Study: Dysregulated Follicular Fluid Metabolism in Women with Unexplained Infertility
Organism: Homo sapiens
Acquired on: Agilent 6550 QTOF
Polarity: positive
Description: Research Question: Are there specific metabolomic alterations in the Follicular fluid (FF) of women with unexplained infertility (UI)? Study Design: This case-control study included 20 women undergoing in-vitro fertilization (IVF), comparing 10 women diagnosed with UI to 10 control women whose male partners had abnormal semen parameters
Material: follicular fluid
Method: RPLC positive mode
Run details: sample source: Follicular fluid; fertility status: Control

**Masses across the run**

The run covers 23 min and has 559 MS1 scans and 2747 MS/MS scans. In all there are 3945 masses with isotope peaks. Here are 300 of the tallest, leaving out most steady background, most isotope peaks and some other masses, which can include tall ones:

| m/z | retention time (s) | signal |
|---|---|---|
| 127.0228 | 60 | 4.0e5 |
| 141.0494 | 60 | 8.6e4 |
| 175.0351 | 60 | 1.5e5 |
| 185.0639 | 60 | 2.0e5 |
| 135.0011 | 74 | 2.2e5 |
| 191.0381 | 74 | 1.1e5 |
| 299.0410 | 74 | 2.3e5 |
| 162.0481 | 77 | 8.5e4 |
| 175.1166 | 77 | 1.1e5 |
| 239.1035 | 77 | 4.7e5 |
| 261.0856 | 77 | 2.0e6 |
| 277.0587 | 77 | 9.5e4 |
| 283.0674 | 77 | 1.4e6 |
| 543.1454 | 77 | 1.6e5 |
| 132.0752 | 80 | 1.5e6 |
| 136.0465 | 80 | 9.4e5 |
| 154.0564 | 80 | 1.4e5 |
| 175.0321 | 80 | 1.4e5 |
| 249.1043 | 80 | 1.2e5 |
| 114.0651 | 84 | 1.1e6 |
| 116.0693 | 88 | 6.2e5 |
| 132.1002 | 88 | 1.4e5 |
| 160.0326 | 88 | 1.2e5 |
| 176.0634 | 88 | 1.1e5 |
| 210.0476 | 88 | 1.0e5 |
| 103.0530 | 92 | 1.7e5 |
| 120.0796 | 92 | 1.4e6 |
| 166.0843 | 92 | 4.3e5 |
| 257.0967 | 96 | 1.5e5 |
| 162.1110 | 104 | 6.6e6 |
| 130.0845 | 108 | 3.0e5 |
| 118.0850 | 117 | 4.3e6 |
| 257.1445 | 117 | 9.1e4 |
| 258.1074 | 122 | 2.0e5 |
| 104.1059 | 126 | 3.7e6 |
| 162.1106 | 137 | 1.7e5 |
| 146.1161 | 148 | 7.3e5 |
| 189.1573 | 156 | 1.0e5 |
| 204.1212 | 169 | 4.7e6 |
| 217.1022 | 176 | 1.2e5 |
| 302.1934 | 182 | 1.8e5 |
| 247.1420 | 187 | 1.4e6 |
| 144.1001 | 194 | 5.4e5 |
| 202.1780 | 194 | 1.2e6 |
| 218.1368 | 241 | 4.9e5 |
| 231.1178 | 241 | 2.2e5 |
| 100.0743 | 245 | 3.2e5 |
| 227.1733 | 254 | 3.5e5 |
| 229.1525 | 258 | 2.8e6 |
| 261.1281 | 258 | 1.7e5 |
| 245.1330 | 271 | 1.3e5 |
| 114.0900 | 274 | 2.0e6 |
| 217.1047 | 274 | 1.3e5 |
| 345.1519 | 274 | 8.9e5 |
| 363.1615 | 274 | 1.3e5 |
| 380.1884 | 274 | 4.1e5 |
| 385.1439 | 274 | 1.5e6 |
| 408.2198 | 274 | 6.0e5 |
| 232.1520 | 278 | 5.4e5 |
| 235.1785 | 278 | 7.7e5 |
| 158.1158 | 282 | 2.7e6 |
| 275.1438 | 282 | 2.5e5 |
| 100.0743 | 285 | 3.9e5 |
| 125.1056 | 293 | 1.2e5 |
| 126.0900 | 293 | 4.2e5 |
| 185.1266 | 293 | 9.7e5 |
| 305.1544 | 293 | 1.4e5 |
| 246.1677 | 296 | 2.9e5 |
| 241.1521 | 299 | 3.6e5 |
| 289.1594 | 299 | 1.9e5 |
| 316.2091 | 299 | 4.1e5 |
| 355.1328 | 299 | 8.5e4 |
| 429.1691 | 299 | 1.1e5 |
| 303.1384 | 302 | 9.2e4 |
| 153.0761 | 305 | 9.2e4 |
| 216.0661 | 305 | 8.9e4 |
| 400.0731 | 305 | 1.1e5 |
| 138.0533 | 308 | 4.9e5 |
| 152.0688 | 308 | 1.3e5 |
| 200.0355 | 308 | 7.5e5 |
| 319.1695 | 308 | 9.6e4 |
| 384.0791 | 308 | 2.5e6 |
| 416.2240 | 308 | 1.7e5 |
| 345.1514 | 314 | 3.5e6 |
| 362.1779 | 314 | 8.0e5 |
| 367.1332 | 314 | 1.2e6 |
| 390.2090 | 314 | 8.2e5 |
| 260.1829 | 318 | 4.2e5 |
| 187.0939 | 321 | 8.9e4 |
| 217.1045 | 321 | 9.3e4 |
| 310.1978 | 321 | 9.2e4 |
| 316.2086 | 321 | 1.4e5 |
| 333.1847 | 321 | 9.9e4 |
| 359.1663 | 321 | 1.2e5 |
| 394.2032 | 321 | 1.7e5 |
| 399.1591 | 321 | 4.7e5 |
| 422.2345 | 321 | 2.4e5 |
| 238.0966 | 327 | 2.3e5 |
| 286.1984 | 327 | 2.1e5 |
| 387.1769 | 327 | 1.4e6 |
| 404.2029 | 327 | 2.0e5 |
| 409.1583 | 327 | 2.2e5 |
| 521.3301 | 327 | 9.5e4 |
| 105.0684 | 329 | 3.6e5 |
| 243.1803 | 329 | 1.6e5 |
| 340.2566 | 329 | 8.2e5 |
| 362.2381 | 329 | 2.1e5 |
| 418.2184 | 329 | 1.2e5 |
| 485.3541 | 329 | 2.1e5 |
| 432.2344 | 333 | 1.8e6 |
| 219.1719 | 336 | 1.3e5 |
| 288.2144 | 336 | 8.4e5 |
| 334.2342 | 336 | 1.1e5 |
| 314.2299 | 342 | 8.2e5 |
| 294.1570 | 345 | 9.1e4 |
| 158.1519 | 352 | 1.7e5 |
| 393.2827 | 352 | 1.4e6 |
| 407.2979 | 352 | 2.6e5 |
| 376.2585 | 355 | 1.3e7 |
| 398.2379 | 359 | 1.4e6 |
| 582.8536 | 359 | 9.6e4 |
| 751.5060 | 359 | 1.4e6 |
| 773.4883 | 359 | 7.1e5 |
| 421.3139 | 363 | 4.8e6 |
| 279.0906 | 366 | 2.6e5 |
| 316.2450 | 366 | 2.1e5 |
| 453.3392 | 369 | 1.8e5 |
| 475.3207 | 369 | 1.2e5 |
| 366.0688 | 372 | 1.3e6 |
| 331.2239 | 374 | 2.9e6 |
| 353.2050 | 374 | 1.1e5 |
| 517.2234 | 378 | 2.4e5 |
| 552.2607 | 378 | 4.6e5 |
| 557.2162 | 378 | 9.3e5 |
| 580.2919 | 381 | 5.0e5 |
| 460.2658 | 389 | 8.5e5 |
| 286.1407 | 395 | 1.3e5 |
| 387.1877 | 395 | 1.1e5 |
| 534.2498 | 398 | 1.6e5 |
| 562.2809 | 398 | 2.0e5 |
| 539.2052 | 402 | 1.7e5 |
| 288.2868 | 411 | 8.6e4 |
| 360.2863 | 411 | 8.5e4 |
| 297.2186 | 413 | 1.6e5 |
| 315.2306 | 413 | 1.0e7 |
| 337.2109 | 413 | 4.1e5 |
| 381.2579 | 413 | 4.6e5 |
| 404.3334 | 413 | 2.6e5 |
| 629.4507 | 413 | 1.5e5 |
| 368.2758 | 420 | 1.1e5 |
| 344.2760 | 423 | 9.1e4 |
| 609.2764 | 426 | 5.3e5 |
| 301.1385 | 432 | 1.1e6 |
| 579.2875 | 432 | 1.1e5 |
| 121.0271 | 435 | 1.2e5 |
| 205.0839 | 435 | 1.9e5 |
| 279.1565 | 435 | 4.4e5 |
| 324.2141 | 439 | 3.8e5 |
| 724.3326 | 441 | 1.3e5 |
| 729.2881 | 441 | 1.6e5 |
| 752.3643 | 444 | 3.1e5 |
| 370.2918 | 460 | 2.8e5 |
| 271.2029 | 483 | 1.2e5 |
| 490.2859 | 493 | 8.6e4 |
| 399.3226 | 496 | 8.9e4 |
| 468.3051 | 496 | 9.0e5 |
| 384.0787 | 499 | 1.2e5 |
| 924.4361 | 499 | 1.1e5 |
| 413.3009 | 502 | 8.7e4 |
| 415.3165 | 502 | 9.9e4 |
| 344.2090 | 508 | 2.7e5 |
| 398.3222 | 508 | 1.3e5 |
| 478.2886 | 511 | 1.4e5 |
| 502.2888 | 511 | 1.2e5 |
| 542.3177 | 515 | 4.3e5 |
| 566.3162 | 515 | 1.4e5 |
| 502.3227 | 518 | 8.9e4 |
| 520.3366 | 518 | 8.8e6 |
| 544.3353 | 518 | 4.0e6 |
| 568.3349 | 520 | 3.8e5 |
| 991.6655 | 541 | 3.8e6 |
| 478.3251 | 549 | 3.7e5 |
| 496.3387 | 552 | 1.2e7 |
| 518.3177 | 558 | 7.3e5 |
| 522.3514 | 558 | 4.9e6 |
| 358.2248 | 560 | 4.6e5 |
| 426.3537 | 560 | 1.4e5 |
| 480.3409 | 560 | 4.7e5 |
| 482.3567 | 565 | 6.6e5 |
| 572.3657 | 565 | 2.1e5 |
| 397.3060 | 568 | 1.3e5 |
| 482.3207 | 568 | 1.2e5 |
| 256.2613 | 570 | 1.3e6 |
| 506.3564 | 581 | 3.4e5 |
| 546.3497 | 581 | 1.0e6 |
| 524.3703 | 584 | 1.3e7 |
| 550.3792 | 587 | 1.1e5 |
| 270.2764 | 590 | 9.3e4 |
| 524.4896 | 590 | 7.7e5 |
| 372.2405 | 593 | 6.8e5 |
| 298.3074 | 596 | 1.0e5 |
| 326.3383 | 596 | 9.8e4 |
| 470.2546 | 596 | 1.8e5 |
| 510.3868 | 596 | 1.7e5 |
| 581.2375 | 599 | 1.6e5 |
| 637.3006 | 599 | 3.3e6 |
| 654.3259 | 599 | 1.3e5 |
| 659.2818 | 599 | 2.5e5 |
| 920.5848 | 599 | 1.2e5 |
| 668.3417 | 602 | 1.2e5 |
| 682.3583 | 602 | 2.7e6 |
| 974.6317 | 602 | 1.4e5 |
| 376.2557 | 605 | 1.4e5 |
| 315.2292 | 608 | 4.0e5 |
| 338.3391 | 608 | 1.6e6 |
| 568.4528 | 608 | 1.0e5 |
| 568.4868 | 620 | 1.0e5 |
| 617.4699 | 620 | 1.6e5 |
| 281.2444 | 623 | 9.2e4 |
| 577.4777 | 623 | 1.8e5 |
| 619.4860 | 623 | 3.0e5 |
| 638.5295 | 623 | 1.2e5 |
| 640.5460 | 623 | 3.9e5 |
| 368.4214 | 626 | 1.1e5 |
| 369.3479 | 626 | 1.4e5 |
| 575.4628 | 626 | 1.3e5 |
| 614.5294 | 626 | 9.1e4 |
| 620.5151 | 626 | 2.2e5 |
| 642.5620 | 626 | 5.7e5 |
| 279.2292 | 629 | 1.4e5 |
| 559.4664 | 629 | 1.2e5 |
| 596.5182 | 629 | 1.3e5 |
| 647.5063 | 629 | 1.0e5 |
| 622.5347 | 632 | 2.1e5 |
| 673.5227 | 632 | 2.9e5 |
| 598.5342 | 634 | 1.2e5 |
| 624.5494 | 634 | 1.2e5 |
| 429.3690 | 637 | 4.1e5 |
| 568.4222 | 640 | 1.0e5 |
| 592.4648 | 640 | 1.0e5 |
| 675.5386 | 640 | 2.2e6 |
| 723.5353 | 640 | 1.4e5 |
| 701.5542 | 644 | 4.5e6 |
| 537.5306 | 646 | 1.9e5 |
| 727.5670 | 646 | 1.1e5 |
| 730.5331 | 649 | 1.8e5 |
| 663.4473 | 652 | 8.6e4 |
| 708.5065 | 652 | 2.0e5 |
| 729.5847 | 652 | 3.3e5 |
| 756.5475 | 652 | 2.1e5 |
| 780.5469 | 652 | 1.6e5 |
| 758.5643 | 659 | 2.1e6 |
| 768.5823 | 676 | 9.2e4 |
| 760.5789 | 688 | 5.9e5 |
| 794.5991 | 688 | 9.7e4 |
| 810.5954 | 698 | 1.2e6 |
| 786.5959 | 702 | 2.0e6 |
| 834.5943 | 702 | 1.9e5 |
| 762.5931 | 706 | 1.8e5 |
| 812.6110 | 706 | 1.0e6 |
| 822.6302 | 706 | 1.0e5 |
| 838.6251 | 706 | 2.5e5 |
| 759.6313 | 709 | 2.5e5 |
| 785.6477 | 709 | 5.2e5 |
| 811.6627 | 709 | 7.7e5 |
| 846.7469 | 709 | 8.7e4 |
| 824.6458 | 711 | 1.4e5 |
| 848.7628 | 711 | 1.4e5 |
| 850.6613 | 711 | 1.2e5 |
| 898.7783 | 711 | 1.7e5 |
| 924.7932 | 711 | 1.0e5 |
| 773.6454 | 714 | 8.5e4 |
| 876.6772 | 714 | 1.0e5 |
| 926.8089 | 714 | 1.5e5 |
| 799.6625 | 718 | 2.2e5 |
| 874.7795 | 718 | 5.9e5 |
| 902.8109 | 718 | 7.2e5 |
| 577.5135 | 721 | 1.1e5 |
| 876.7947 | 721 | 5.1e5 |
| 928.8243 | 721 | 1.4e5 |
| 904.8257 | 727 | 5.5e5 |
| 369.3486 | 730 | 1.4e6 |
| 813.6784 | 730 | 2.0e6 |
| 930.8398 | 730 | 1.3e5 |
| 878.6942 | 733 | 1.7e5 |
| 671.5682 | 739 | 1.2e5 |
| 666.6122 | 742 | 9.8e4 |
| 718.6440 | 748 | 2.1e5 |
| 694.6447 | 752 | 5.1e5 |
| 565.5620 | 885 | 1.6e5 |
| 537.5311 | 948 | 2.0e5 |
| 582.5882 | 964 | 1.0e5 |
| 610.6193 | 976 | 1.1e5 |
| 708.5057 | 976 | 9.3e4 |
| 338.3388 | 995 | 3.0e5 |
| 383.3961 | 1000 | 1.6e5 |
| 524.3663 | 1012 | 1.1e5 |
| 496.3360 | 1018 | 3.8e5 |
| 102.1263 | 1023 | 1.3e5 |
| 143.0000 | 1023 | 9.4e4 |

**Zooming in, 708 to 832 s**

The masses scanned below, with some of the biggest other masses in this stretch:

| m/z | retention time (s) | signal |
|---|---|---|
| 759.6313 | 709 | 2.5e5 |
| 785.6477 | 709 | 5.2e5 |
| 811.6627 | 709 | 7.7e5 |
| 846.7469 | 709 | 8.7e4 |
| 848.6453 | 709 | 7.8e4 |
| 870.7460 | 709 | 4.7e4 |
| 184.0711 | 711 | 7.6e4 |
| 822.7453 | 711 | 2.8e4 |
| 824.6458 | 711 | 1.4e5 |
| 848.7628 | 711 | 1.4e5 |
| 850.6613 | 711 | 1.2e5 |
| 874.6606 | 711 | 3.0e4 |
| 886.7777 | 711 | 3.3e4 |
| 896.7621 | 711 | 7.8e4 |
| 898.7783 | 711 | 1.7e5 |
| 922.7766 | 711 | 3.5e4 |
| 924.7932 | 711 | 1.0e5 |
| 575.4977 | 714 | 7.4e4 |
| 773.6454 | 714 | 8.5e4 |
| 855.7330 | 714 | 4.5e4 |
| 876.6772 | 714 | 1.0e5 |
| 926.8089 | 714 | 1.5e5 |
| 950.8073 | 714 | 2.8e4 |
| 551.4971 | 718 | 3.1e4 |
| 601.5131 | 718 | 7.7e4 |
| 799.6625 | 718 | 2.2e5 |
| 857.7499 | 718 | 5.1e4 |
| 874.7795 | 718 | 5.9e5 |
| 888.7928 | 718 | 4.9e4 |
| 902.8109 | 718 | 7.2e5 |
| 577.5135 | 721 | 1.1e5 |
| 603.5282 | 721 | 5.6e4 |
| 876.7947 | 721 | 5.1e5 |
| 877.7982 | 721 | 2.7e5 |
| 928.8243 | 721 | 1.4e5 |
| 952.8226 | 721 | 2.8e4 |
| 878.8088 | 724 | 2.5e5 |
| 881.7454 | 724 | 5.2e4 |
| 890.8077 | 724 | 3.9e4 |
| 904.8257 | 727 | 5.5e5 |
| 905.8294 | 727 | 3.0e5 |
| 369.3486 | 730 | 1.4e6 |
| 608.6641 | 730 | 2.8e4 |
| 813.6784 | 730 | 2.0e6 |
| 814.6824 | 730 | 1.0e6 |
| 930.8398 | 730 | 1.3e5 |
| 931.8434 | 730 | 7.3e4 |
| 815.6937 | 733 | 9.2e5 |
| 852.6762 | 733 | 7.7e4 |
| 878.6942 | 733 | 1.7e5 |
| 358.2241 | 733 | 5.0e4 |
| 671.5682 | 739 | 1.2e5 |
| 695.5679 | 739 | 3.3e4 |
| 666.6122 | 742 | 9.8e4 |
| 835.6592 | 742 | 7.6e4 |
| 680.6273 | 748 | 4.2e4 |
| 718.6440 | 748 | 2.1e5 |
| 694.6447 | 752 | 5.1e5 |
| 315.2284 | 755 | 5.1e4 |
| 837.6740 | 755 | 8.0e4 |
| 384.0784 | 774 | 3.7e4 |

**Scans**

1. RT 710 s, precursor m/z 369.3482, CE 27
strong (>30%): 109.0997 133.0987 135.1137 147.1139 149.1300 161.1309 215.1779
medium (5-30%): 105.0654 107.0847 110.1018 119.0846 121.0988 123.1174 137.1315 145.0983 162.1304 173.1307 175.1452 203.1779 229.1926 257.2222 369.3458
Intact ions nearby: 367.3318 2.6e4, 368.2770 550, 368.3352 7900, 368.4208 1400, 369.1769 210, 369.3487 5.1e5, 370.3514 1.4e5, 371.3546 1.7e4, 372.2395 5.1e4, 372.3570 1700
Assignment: C27H45+; most likely C27H48O2 as [M+H-2H2O]+. No structure assigned. (p = 0.81). Class: Steroids and steroid derivatives.
Ranked candidates for C27H48O2 [M+H-2H2O]+: 5-beta-cholestan-3-beta,6-beta-diol, CC(C)CCCC(C)C1CCC2C3CC(O)C4CC(O)CCC4(C)C3CCC12C 13% | CC(C)CCCC(C)C1CCC2C3CCC4CC(O)CC(O)C4(C)C3CCC12C 6% | 5beta-cholestane-3alpha,7alpha-diol, CC(C)CCCC(C)C1CCC2C3C(O)CC4CC(O)CCC4(C)C3CCC12C 5% | 5alpha-Hydroxycholesterol, CC(C)CCCC(C)C1CCC2C3CCC4(O)CC(O)CCC4(C)C3CCC12C 5% | none of these 71%
Assigned peaks: 369.3458 = C27H45+ precursor | 257.2222 = C19H29+ | 229.1926 = C17H25+ | 215.1779 = C16H23+ | 203.1779 = C15H23+ | 175.1452 = C13H19+ | 173.1307 = C13H17+ | 161.1309 = C12H17+ | 149.1300 = C11H17+ | 137.1315 = C10H17+ | 133.0987 = C10H13+ | 121.0988 = C9H13+ | 119.0846 = C9H11+ | 109.0997 = C8H13+ | 107.0847 = C8H11+

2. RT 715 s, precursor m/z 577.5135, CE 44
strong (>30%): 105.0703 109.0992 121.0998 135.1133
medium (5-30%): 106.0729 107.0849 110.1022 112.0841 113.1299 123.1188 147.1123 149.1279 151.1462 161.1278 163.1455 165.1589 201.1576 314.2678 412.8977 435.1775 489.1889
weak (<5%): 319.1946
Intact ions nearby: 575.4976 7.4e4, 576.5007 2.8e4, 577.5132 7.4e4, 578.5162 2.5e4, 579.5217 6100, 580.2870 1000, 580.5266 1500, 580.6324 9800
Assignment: Tentative composition C37H69O4+. (p = 0.84).
Assigned peaks: 163.1455 = C12H19+ | 151.1462 = C11H19+ | 121.0998 = C9H13+ | 109.0992 = C8H13+ | 107.0849 = C8H11+

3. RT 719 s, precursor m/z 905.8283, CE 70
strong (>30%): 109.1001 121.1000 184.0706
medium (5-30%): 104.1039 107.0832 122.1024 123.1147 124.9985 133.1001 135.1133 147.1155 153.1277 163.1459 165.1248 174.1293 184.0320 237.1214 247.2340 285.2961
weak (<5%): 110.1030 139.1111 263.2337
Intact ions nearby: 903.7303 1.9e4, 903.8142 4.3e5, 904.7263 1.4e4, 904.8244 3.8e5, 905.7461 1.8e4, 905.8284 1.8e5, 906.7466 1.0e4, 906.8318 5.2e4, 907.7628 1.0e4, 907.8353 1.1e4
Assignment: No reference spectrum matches. No confident formula. Small ions: 163.1459 C12H19+, 147.1155 C11H15+, 133.1001 C10H13+, 123.1147 C9H15+, 121.1000 C9H13+, 109.1001 C8H13+.

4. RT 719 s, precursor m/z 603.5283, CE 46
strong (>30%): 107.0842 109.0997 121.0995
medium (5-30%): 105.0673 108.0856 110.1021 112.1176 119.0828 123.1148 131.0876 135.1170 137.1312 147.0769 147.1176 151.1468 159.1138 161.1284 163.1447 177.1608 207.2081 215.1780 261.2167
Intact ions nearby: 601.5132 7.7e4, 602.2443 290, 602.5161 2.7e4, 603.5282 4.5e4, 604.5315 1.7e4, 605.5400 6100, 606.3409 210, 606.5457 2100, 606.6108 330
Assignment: Tentative composition C39H71O4+. (p = 0.51).
Assigned peaks: 261.2167 = C18H29O+ | 215.1780 = C16H23+ | 207.2081 = C15H27+ | 177.1608 = C13H21+ | 151.1468 = C11H19+ | 137.1312 = C10H17+ | 123.1148 = C9H15+ | 121.0995 = C9H13+ | 109.0997 = C8H13+ | 107.0842 = C8H11+

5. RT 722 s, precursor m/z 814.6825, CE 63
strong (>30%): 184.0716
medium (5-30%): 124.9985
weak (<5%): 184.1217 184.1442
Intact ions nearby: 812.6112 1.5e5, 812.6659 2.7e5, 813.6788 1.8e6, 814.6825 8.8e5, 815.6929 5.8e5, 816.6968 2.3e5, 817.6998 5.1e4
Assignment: [M+H]+ of SM 42:2;O2, C47H93N2O6P. What was isolated is the M+1 isotope of that ion. (p = 0.93)

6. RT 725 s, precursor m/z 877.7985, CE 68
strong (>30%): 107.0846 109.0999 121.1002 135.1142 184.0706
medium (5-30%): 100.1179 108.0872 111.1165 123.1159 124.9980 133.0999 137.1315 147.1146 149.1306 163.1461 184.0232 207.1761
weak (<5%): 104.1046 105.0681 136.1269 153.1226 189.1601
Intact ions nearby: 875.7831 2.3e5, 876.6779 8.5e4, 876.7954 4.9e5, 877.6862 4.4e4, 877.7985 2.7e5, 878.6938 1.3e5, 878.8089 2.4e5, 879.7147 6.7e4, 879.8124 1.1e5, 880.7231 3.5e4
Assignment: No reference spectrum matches. No confident formula. Small ions: 163.1461 C12H19+, 149.1306 C11H17+, 147.1146 C11H15+, 137.1315 C10H17+, 133.0999 C10H13+, 123.1159 C9H15+, 121.1002 C9H13+, 111.1165 C8H15+, 109.0999 C8H13+, 107.0846 C8H11+.

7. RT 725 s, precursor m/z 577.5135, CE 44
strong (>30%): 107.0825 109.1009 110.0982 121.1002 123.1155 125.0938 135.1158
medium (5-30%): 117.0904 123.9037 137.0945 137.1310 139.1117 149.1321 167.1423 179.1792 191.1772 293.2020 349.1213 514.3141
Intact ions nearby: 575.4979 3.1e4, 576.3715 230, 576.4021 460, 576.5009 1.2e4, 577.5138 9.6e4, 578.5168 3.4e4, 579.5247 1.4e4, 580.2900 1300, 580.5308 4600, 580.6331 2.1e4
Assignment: Tentative composition C37H69O4+. (p = 0.81).
Assigned peaks: 191.1772 = C14H23+ | 137.1310 = C10H17+ | 137.0945 = C9H13O+ | 135.1158 = C10H15+ | 125.0938 = C8H13O+ | 123.1155 = C9H15+ | 121.1002 = C9H13+ | 117.0904 = C6H13O2+ | 109.1009 = C8H13+

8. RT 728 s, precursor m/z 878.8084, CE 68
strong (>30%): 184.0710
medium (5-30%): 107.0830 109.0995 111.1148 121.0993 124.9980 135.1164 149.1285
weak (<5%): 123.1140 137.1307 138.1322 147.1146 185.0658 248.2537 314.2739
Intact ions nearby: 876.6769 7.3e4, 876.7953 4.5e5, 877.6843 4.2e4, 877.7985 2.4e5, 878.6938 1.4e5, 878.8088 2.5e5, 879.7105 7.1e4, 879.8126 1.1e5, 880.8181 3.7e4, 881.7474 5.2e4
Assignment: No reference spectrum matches. No confident formula. Small ions: 121.0993 C9H13+, 111.1148 C8H15+, 109.0995 C8H13+.

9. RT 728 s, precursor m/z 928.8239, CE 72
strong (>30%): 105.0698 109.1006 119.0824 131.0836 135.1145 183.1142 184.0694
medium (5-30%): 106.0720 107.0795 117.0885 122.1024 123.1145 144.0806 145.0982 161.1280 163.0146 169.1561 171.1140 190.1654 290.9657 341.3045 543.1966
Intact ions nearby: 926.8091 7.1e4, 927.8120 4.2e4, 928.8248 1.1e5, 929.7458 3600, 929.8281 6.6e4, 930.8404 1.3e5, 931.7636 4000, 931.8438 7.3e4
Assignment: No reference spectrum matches. No confident formula. Small ions: 135.1145 C10H15+, 131.0836 C10H11+, 123.1145 C9H15+, 109.1006 C8H13+, 107.0795 C3H11N2O2+.

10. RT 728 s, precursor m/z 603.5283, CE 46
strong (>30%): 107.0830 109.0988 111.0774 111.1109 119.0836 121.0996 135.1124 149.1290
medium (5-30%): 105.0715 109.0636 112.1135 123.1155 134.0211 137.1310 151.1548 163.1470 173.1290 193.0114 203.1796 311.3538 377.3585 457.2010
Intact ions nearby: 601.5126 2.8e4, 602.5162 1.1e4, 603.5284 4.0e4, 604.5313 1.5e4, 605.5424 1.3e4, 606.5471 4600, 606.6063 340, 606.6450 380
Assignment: Tentative composition C39H71O4+. This scan alone may not settle the call. Some main peaks are unassigned, so the spectrum may be mixed.

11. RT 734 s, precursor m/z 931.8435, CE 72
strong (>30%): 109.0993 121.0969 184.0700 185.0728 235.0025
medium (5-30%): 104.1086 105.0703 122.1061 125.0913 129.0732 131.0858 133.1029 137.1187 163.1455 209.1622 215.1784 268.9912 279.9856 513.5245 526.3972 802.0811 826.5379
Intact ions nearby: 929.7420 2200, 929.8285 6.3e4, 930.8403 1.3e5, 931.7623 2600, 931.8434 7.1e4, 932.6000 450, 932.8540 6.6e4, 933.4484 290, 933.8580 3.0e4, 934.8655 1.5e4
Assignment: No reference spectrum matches. No confident formula. Small ions: 163.1455 C12H19+, 109.0993 C8H13+.

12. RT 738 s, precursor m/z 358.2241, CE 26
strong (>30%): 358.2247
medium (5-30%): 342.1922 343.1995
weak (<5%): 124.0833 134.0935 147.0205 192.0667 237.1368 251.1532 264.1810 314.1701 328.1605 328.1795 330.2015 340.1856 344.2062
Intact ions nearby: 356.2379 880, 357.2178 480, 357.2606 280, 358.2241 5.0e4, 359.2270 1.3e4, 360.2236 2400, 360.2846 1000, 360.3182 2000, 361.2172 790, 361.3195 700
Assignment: [M]+ of C24H28N3; a weak lead is CNc1ccc(C(=C2C=CC(=[N+](C)C)C=C2)c2ccc(N(C)C)cc2)cc1 or something close to it. (p = 0.51). Class: Benzene and substituted derivatives.
Ranked candidates for C24H28N3 [M]+: CNc1ccc(C(=C2C=CC(=[N+](C)C)C=C2)c2ccc(N(C)C)cc2)cc1 37% | none of these 63%
Assigned peaks: 358.2247 = C24H28N3+ precursor | 344.2062 = C23H26N3+ | 343.1995 = C23H25N3+• | 342.1922 = C23H24N3+ | 237.1368 = C16H17N2+ | 192.0667 = C13H8N2+•

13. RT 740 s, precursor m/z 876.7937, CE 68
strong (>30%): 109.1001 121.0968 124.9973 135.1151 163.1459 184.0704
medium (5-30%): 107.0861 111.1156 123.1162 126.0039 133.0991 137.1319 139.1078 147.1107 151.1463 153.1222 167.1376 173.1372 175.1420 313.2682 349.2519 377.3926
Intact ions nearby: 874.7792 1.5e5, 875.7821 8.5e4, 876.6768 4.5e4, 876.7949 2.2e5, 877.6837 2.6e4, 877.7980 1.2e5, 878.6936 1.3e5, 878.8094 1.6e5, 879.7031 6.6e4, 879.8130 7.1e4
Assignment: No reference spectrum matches. No confident formula. Small ions: 173.1372 C7H17N4O+, 163.1459 C12H19+, 151.1463 C11H19+, 147.1107 C6H15N2O2+, 137.1319 C10H17+, 135.1151 C10H15+, 133.0991 C10H13+, 123.1162 C9H15+, 111.1156 C8H15+, 109.1001 C8H13+.

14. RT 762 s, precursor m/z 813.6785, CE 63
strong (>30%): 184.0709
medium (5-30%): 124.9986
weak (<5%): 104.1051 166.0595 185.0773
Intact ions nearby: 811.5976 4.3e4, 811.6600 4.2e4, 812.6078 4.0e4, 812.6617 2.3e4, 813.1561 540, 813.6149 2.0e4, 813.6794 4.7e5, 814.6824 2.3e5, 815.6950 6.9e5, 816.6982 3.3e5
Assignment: Lipid: SM 42:2;O2 (C47H93N2O6P, [M+H]+). Sum composition; the individual chains are not resolved.
Assigned peaks: 184.0709 = C5H15NO4P+ | 124.9986 = C2H6O4P+

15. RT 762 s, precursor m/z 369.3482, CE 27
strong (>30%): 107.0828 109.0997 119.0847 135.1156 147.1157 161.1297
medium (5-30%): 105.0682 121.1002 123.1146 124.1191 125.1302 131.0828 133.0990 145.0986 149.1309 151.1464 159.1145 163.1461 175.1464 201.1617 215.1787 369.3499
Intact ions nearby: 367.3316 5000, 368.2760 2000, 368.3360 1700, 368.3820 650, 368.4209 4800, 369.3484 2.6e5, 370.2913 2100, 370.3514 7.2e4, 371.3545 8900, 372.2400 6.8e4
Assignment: Ion formula C27H45+; adduct and structure open. (p = 0.98).
Assigned peaks: 369.3499 = C27H45+ precursor | 201.1617 = C15H21+ | 175.1464 = C13H19+ | 163.1461 = C12H19+ | 161.1297 = C12H17+ | 159.1145 = C12H15+ | 151.1464 = C11H19+ | 149.1309 = C11H17+ | 147.1157 = C11H15+ | 145.0986 = C11H13+ | 135.1156 = C10H15+ | 133.0990 = C10H13+ | 125.1302 = C9H17+ | 123.1146 = C9H15+ | 121.1002 = C9H13+ | 119.0847 = C9H11+ | 109.0997 = C8H13+ | 105.0682 = C8H9+

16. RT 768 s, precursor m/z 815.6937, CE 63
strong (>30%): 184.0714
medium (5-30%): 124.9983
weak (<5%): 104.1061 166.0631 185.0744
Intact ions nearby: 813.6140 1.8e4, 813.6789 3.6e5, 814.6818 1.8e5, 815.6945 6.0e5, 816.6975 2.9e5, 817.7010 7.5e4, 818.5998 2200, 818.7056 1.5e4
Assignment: sphingomyelin; SM 42:1;O2; C47H95N2O6P; [M+H]+. Only the total of carbons and double bonds is known.
Assigned peaks: 184.0714 = C5H15NO4P+ | 124.9983 = C2H6O4P+

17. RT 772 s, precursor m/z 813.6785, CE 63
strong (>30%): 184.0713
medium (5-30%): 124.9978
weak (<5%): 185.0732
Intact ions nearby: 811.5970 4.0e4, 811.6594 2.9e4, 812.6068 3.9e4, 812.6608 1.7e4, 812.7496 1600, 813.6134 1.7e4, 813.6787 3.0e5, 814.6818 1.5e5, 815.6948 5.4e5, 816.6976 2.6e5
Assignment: [M+H]+ of SM 42:2;O2, C47H93N2O6P (rule-based lipid annotation). Sum composition; the individual chains are not resolved.
Assigned peaks: 184.0713 = C5H15NO4P+ | 124.9978 = C2H6O4P+

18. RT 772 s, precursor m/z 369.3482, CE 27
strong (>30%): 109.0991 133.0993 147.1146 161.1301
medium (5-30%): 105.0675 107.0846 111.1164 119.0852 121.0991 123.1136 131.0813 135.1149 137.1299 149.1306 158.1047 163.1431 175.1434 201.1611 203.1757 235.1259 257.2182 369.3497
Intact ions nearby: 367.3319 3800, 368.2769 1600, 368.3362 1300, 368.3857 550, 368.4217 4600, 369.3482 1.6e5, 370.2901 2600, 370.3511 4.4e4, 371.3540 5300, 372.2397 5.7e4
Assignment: Ion formula C27H45+; adduct and structure open. (p = 1.00). Class: Steroids and steroid derivatives.
Assigned peaks: 369.3497 = C27H45+ precursor | 201.1611 = C15H21+ | 161.1301 = C12H17+ | 149.1306 = C11H17+ | 147.1146 = C11H15+ | 137.1299 = C10H17+ | 135.1149 = C10H15+ | 133.0993 = C10H13+ | 121.0991 = C9H13+ | 111.1164 = C8H15+ | 109.0991 = C8H13+ | 107.0846 = C8H11+

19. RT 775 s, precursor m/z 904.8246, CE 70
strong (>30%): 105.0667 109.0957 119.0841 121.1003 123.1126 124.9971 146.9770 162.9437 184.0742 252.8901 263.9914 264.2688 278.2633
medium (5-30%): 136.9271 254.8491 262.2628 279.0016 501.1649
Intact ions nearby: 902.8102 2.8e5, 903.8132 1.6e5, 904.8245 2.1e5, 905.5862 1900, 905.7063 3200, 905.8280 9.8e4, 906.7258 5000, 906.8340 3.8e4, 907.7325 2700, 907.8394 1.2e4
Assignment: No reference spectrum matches. No confident formula. Small ions: 121.1003 C9H13+, 119.0841 C9H11+.

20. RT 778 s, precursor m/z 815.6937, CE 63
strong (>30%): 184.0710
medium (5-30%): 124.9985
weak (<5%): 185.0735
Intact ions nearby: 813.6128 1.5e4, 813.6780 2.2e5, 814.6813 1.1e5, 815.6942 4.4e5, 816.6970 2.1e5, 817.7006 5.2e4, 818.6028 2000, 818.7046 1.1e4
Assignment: SM 42:1;O2, C47H95N2O6P, [M+H]+; sphingomyelin by its class-specific fragments.
Assigned peaks: 184.0710 = C5H15NO4P+ | 124.9985 = C2H6O4P+

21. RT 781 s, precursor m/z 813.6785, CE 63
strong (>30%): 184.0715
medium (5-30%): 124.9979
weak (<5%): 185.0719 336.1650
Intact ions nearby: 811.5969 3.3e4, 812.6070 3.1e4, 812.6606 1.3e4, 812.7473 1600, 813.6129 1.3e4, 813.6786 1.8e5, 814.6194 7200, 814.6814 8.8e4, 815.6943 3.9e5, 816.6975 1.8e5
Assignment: Level 3: SM 42:2;O2 | C47H93N2O6P | [M+H]+.
Assigned peaks: 184.0715 = C5H15NO4P+ | 124.9979 = C2H6O4P+

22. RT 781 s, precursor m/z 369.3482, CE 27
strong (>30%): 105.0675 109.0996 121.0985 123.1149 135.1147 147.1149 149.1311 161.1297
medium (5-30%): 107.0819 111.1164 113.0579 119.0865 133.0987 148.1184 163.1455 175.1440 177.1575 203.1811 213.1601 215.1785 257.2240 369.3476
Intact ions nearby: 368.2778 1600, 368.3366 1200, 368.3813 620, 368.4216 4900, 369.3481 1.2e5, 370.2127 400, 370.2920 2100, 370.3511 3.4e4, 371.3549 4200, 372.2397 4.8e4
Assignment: Ion formula C27H45+; adduct and structure open. (p = 1.00).
Assigned peaks: 369.3476 = C27H45+ precursor | 257.2240 = C19H29+ | 213.1601 = C16H21+ | 163.1455 = C12H19+ | 161.1297 = C12H17+ | 149.1311 = C11H17+ | 147.1149 = C11H15+ | 135.1147 = C10H15+ | 133.0987 = C10H13+ | 123.1149 = C9H15+ | 111.1164 = C8H15+ | 109.0996 = C8H13+

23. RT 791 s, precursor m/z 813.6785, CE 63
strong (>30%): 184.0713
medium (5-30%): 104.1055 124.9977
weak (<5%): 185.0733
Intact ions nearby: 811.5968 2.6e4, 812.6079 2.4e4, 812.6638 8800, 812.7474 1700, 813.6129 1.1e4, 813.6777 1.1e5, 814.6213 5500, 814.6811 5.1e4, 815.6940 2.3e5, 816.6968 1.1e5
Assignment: Likely the lipid SM 42:2;O2 (C47H93N2O6P, [M+H]+). (p = 0.82).
Assigned peaks: 184.0713 = C5H15NO4P+ | 104.1055 = C5H14NO+

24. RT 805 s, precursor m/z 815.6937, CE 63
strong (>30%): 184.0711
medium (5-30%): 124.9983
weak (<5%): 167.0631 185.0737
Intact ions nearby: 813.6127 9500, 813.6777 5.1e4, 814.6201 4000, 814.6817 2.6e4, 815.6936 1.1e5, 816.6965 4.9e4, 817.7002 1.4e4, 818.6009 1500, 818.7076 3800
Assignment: sphingomyelin; SM 42:1;O2; C47H95N2O6P; [M+H]+. Sum composition; the individual chains are not resolved.
Assigned peaks: 184.0711 = C5H15NO4P+ | 124.9983 = C2H6O4P+

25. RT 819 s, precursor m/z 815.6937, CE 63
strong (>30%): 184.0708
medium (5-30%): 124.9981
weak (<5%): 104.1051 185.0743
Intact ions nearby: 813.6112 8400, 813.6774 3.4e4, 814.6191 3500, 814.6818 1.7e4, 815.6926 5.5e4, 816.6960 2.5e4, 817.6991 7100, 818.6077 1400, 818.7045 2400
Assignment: Lipid: SM 42:1;O2 (C47H95N2O6P, [M+H]+).
Assigned peaks: 184.0708 = C5H15NO4P+ | 124.9981 = C2H6O4P+

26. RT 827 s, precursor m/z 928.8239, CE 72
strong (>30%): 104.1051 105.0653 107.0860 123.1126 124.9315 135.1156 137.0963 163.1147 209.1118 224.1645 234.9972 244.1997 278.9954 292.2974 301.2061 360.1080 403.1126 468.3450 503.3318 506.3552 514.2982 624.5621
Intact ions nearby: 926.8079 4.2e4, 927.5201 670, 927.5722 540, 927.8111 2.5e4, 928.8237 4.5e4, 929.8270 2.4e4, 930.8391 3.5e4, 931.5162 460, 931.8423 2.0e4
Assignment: Ion formula C59H110NO6+; adduct and structure open.

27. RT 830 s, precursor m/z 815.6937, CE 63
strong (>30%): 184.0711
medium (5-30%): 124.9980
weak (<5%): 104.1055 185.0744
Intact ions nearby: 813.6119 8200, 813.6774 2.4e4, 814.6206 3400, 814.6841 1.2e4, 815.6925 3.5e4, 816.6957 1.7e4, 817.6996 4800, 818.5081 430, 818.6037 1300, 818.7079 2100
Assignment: sphingomyelin; SM 42:1;O2; C47H95N2O6P; [M+H]+. Sum composition; the individual chains are not resolved.
Assigned peaks: 184.0711 = C5H15NO4P+ | 124.9980 = C2H6O4P+

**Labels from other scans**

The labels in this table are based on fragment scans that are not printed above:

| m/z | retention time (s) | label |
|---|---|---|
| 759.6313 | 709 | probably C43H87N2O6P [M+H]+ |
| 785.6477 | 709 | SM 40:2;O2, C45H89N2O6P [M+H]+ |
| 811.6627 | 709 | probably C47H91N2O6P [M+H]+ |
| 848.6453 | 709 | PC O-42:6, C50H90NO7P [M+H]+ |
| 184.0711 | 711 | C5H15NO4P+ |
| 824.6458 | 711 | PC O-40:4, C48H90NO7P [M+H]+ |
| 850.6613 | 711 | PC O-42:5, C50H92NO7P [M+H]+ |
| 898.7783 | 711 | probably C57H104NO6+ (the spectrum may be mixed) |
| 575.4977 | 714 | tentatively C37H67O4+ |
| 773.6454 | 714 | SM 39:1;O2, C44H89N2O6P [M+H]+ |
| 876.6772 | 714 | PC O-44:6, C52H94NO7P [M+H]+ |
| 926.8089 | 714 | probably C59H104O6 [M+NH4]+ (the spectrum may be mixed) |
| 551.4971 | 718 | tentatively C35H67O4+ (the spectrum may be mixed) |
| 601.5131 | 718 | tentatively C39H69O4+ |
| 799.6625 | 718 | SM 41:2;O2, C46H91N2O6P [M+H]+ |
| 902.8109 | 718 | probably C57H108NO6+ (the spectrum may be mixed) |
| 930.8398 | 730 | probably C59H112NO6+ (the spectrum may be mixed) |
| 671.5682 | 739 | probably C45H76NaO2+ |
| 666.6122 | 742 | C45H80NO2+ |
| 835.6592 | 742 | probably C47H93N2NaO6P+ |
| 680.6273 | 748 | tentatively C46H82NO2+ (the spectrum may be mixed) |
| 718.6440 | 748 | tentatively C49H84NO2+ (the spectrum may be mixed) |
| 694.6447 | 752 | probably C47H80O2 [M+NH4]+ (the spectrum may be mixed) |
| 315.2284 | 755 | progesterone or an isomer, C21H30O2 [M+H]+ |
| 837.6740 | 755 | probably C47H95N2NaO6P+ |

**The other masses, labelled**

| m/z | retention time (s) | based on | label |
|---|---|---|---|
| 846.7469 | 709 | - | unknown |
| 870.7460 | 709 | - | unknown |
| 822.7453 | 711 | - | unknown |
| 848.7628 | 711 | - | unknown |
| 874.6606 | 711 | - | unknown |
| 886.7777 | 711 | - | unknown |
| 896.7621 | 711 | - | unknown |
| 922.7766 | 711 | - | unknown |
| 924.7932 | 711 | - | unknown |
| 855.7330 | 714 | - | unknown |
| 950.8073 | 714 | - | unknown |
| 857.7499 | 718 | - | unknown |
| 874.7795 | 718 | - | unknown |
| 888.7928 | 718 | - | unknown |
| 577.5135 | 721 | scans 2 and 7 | tentatively C37H69O4+ |
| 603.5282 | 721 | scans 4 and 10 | tentatively C39H71O4+ |
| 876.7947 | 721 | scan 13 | unknown |
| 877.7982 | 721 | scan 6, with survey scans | probably an isotope peak of 876.7947 |
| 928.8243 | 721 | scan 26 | probably C59H110NO6+ |
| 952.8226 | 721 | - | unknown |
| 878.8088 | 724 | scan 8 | unknown |
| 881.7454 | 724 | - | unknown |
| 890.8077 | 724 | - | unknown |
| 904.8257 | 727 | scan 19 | unknown |
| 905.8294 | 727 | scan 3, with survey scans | probably an isotope peak of 904.8257 |
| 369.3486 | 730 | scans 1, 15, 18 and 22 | probably C27H48O2 [M+H-2H2O]+ |
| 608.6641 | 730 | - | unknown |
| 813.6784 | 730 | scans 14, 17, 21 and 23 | SM 42:2;O2, C47H93N2O6P [M+H]+ |
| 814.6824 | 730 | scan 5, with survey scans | probably an isotope peak of 813.6784 |
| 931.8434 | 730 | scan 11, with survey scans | probably an isotope peak of 930.8398 |
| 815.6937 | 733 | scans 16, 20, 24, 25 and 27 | SM 42:1;O2, C47H95N2O6P [M+H]+ |
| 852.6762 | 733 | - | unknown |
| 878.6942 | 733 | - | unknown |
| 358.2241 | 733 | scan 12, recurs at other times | tentatively CNc1ccc(C(=C2C=CC(=[N+](C)C)C=C2)c2ccc(N(C)C)cc2)cc1 or an isomer, C24H28N3 [M]+, usually a lab contaminant (perhaps background, or a peak's tail) |
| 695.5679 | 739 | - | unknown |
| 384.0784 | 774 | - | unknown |